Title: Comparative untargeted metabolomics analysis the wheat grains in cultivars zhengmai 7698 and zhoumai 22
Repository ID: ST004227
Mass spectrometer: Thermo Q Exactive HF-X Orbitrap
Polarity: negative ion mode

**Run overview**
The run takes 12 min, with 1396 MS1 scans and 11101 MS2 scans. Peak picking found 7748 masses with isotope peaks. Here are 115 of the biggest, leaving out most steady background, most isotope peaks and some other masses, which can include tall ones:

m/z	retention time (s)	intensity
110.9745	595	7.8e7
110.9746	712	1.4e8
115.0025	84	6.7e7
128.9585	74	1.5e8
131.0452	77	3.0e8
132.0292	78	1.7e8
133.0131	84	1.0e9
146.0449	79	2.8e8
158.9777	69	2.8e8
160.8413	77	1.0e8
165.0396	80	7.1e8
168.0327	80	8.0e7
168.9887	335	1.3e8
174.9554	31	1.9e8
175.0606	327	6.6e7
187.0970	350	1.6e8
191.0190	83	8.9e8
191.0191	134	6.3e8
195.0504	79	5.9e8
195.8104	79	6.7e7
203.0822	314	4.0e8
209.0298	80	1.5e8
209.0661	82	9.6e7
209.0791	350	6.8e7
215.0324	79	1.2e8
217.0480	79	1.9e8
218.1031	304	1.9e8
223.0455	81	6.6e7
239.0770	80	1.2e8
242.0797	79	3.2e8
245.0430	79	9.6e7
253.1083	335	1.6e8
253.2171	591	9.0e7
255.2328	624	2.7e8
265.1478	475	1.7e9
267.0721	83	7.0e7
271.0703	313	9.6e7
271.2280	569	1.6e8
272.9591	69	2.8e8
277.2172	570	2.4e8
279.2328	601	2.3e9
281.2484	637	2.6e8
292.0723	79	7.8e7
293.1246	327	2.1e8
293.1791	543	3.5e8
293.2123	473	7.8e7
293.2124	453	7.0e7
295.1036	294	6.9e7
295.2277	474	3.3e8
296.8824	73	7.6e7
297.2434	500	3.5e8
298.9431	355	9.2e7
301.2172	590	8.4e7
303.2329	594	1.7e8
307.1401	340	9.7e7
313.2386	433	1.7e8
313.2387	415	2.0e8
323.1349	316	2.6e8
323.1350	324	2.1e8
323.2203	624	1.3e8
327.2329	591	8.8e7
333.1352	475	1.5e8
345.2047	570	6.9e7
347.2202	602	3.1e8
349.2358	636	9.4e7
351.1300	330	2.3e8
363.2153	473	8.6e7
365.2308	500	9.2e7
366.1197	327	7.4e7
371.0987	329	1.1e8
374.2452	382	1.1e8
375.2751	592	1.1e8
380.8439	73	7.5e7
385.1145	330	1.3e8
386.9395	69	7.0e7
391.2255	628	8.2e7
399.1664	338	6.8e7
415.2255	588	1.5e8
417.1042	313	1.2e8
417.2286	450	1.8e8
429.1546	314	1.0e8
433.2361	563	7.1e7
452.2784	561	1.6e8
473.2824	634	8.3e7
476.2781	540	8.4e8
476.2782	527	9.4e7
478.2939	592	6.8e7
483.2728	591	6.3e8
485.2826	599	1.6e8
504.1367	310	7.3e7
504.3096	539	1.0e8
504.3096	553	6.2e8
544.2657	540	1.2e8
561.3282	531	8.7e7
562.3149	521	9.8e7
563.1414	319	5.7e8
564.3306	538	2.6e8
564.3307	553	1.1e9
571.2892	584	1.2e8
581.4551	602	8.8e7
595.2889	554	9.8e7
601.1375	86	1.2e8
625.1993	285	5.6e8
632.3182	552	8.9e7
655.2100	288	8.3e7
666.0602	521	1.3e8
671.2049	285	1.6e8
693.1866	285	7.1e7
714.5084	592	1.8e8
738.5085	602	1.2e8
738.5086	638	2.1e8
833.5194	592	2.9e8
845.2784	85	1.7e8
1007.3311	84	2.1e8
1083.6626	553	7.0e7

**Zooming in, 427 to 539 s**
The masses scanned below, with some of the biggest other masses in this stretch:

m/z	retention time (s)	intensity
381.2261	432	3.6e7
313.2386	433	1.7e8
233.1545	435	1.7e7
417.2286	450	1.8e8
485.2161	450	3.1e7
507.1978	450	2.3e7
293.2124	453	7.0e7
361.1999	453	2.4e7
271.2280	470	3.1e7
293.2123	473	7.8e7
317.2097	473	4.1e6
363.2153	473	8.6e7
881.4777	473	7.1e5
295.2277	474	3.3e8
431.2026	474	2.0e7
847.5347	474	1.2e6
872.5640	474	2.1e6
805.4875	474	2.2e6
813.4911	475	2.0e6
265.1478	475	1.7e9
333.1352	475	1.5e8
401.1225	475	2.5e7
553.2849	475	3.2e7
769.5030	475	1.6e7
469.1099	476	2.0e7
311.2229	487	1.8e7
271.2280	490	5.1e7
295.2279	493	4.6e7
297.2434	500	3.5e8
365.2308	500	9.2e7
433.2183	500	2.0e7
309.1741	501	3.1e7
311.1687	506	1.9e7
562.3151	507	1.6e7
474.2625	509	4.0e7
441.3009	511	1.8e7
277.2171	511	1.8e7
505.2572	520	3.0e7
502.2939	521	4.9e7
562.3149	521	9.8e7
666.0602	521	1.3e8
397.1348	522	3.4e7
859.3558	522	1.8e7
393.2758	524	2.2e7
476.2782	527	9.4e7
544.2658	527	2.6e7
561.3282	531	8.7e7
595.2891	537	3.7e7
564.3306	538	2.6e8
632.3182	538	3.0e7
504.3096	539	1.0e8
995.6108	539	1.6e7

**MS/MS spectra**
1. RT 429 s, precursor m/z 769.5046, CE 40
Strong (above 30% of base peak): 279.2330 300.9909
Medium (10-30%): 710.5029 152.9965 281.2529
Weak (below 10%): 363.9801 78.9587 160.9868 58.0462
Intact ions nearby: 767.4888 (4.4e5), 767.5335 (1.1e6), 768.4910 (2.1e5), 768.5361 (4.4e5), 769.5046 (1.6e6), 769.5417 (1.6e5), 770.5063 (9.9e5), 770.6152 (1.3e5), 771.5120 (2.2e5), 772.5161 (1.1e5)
Ion formula probably C42H74O10P-. A better scan would help confirm this.

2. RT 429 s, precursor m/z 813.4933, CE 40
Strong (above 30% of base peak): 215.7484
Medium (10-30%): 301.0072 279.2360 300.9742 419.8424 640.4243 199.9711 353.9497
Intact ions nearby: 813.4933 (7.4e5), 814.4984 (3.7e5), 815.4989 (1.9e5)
Ion formula probably C43H74O12P-. This ion alone may not settle the call. Some main peaks are unassigned, so the spectrum may be mixed.

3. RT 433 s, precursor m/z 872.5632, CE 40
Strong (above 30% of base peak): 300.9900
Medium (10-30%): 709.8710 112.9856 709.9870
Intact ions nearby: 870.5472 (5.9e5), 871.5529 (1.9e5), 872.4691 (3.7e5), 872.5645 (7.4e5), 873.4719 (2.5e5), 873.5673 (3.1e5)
Ion formula probably C46H83NO12P-. A better scan would help confirm this. Estimated probability 0.69.

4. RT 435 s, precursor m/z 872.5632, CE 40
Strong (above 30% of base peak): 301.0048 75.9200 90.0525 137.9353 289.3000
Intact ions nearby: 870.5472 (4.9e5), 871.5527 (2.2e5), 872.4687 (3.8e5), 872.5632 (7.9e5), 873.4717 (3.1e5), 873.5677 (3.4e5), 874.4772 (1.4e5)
Ion formula probably C44H84NNaO12P-. This ion alone may not settle the call.

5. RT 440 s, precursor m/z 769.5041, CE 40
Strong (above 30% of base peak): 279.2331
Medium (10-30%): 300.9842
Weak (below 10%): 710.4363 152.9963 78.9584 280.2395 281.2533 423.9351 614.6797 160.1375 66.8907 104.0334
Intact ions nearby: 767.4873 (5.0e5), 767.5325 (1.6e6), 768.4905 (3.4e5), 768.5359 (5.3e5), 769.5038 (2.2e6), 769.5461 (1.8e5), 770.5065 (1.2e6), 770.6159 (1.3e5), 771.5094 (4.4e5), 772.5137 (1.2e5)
Composition C42H74O10P-; not identified further. A better scan would help confirm this.

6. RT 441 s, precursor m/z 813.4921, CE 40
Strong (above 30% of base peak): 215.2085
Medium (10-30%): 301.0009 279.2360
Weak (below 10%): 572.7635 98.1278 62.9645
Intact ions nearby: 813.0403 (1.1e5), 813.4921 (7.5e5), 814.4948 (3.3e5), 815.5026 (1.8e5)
Ion formula probably C43H74O12P-. This ion alone may not settle the call. Some main peaks are unassigned, so the spectrum may be mixed.

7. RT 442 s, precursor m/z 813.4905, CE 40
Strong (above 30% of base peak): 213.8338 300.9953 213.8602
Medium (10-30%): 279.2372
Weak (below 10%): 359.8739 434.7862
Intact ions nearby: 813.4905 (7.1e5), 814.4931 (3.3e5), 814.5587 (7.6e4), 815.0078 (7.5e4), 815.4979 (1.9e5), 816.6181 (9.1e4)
Ion formula probably C43H74O12P-. This ion alone may not settle the call. Some main peaks are unassigned, so the spectrum may be mixed.

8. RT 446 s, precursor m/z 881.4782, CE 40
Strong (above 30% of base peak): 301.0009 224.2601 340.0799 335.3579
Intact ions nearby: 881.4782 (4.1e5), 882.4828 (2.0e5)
Ion formula probably C44H73F3O12P-. This ion alone may not settle the call.

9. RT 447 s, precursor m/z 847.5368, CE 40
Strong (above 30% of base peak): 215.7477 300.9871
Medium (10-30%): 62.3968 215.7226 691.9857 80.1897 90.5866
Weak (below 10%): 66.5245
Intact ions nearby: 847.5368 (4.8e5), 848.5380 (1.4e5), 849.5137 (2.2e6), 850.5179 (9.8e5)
Ion formula probably C44H80O13P-. A better scan would help confirm this. Some main peaks are unassigned, so the spectrum may be mixed.

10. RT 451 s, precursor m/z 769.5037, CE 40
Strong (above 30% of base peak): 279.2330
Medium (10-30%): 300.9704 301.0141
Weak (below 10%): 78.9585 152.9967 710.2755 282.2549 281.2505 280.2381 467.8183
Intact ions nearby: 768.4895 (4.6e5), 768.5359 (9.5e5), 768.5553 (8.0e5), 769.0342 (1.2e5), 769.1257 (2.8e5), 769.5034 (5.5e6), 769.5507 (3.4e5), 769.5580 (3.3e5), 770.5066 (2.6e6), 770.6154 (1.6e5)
Ion formula probably C42H74O10P-.

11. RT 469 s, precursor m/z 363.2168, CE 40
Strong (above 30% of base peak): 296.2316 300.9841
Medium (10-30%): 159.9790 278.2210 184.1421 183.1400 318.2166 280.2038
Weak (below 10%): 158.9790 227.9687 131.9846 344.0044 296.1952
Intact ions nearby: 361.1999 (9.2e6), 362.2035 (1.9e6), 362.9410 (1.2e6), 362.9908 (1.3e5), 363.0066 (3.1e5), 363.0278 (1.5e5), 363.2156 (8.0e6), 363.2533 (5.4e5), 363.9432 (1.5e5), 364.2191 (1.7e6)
Ion formula probably C19H32NaO5-. This ion alone may not settle the call. Some main peaks are unassigned, so the spectrum may be mixed.

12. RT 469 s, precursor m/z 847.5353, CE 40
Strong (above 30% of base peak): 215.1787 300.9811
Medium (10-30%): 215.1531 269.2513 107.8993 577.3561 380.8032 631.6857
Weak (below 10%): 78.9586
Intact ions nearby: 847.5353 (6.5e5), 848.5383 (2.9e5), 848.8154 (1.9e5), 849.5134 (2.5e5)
Ion formula probably C44H80O13P-. A better scan would help confirm this.

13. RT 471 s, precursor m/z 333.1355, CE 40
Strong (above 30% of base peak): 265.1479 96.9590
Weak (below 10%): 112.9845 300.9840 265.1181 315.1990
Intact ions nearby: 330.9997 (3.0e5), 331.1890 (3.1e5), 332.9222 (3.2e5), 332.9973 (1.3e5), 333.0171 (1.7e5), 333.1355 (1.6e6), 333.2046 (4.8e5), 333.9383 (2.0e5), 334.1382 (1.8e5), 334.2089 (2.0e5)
Composition C13H26NaO6S-; not identified further. This ion alone may not settle the call.

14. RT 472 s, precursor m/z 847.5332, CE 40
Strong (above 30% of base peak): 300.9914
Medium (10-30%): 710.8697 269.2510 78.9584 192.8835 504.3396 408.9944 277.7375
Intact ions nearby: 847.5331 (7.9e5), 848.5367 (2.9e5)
Ion formula probably C44H80O13P-. A better scan would help confirm this.

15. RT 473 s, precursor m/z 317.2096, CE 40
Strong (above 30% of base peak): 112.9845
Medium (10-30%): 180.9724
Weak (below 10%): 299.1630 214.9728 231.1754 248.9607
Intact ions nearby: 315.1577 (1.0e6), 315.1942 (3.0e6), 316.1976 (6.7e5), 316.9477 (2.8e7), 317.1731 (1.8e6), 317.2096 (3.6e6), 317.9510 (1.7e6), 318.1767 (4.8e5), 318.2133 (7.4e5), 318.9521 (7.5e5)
Ion formula probably C18H30NaO3-. This ion alone may not settle the call. Some main peaks are unassigned, so the spectrum may be mixed. The spectrum may be mixed.

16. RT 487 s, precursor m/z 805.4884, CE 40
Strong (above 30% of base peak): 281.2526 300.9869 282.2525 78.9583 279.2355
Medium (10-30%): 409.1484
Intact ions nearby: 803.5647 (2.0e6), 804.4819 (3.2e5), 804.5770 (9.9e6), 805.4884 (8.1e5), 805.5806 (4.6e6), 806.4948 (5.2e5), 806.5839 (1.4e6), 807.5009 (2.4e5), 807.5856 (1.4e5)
Ion formula probably C41H74O13P-. A better scan would help confirm this. Some main peaks are unassigned, so the spectrum may be mixed. The spectrum may be mixed.

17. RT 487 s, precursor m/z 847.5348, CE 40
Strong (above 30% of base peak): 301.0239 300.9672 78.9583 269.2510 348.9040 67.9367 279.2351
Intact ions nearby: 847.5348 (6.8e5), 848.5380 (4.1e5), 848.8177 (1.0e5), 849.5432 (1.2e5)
A weak lead: PI 35:2, C44H81O13P, [M-H]-.

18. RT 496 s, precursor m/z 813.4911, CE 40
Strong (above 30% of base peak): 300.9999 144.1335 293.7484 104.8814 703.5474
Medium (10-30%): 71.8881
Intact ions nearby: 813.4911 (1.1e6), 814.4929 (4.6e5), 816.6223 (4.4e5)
Ion formula probably C43H74O12P-. This ion alone may not settle the call. Some main peaks are unassigned, so the spectrum may be mixed.

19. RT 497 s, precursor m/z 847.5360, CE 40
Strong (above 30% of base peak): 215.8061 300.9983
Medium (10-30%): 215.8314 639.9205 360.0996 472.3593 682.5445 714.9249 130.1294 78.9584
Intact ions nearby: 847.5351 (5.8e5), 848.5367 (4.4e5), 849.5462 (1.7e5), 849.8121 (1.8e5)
Ion formula probably C44H80O13P-. A better scan would help confirm this. Some main peaks are unassigned, so the spectrum may be mixed.

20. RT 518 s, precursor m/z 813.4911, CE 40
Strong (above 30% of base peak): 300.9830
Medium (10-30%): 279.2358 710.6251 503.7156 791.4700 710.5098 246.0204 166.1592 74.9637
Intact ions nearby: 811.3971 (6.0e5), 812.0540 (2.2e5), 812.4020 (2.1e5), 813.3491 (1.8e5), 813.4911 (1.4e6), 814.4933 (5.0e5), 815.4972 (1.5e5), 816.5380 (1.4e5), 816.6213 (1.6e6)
Ion formula probably C43H74O12P-. This ion alone may not settle the call. Some main peaks are unassigned, so the spectrum may be mixed.

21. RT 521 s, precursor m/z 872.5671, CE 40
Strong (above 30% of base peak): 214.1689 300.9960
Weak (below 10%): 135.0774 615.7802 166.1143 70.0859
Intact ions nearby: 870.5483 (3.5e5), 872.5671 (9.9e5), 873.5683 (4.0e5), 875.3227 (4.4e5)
Ion formula probably C46H83NO12P-. Some main peaks are unassigned, so the spectrum may be mixed.

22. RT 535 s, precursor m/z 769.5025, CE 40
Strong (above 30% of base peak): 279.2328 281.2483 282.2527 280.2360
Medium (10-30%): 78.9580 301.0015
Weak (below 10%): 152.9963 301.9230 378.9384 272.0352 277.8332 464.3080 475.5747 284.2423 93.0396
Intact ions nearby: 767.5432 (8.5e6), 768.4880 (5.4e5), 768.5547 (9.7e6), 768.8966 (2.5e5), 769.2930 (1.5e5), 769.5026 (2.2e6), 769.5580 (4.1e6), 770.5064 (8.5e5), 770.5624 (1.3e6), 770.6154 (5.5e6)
Composition C42H74O10P-; not identified further. A better scan would help confirm this. The spectrum may be mixed.

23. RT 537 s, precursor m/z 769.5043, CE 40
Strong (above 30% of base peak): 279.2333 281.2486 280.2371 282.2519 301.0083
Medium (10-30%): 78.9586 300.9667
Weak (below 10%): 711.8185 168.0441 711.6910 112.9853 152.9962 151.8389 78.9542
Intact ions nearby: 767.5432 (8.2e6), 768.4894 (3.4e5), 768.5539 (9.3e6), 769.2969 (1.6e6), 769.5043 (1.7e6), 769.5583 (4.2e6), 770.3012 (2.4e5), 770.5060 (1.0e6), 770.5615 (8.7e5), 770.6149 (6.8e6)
Composition C42H74O10P-; not identified further. A better scan would help confirm this. The spectrum may be mixed.

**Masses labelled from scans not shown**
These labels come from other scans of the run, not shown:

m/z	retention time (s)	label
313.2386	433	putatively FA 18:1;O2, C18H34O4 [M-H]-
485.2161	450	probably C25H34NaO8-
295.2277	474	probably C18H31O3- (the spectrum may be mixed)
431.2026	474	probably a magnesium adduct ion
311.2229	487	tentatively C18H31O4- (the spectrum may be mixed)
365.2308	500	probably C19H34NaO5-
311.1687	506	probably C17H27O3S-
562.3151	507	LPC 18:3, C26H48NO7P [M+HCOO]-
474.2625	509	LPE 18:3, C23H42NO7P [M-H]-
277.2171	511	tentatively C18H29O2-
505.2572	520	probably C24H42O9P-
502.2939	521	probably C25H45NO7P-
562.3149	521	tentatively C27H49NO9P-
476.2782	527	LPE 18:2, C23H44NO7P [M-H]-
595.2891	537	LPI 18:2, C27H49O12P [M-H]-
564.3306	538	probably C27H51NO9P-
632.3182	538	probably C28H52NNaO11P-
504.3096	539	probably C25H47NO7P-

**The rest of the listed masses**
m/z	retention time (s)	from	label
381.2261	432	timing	probably [M-H+HCOONa]- of the molecule that gives 313.2386 (putatively FA 18:1;O2)
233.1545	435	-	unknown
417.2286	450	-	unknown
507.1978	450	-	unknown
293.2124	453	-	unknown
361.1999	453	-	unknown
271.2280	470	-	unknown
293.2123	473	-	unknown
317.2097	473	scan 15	tentatively C18H30NaO3- (the spectrum may be mixed)
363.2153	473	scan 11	tentatively C19H32NaO5- (the spectrum may be mixed)
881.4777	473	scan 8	tentatively C44H73F3O12P-
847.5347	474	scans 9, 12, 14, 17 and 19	tentatively PI 35:2, C44H81O13P [M-H]-
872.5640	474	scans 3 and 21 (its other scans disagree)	tentatively C46H83NO12P-
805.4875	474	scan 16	tentatively C41H74O13P- (the spectrum may be mixed)
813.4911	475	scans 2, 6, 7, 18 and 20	tentatively C43H74O12P- (the spectrum may be mixed)
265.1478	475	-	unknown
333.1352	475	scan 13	probably C13H26NaO6S-
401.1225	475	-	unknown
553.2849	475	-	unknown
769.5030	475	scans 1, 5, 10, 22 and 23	tentatively C42H74O10P-
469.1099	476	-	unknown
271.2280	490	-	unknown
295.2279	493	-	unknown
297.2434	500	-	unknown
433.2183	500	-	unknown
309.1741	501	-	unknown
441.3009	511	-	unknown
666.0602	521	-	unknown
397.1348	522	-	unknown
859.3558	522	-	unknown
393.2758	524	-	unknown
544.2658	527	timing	probably [M-H+HCOONa]- of the molecule that gives 476.2782 (LPE 18:2)
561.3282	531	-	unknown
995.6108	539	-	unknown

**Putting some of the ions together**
- At 433 s, 2 masses probably come from one molecule, putatively FA 18:1;O2 (C18H34O4): 313.2386 [M-H]- and 381.2261 [M-H+HCOONa]-.
- At 527 s, 2 masses probably come from one molecule, LPE 18:2 (C23H44NO7P): 476.2782 [M-H]- and 544.2658 [M-H+HCOONa]-.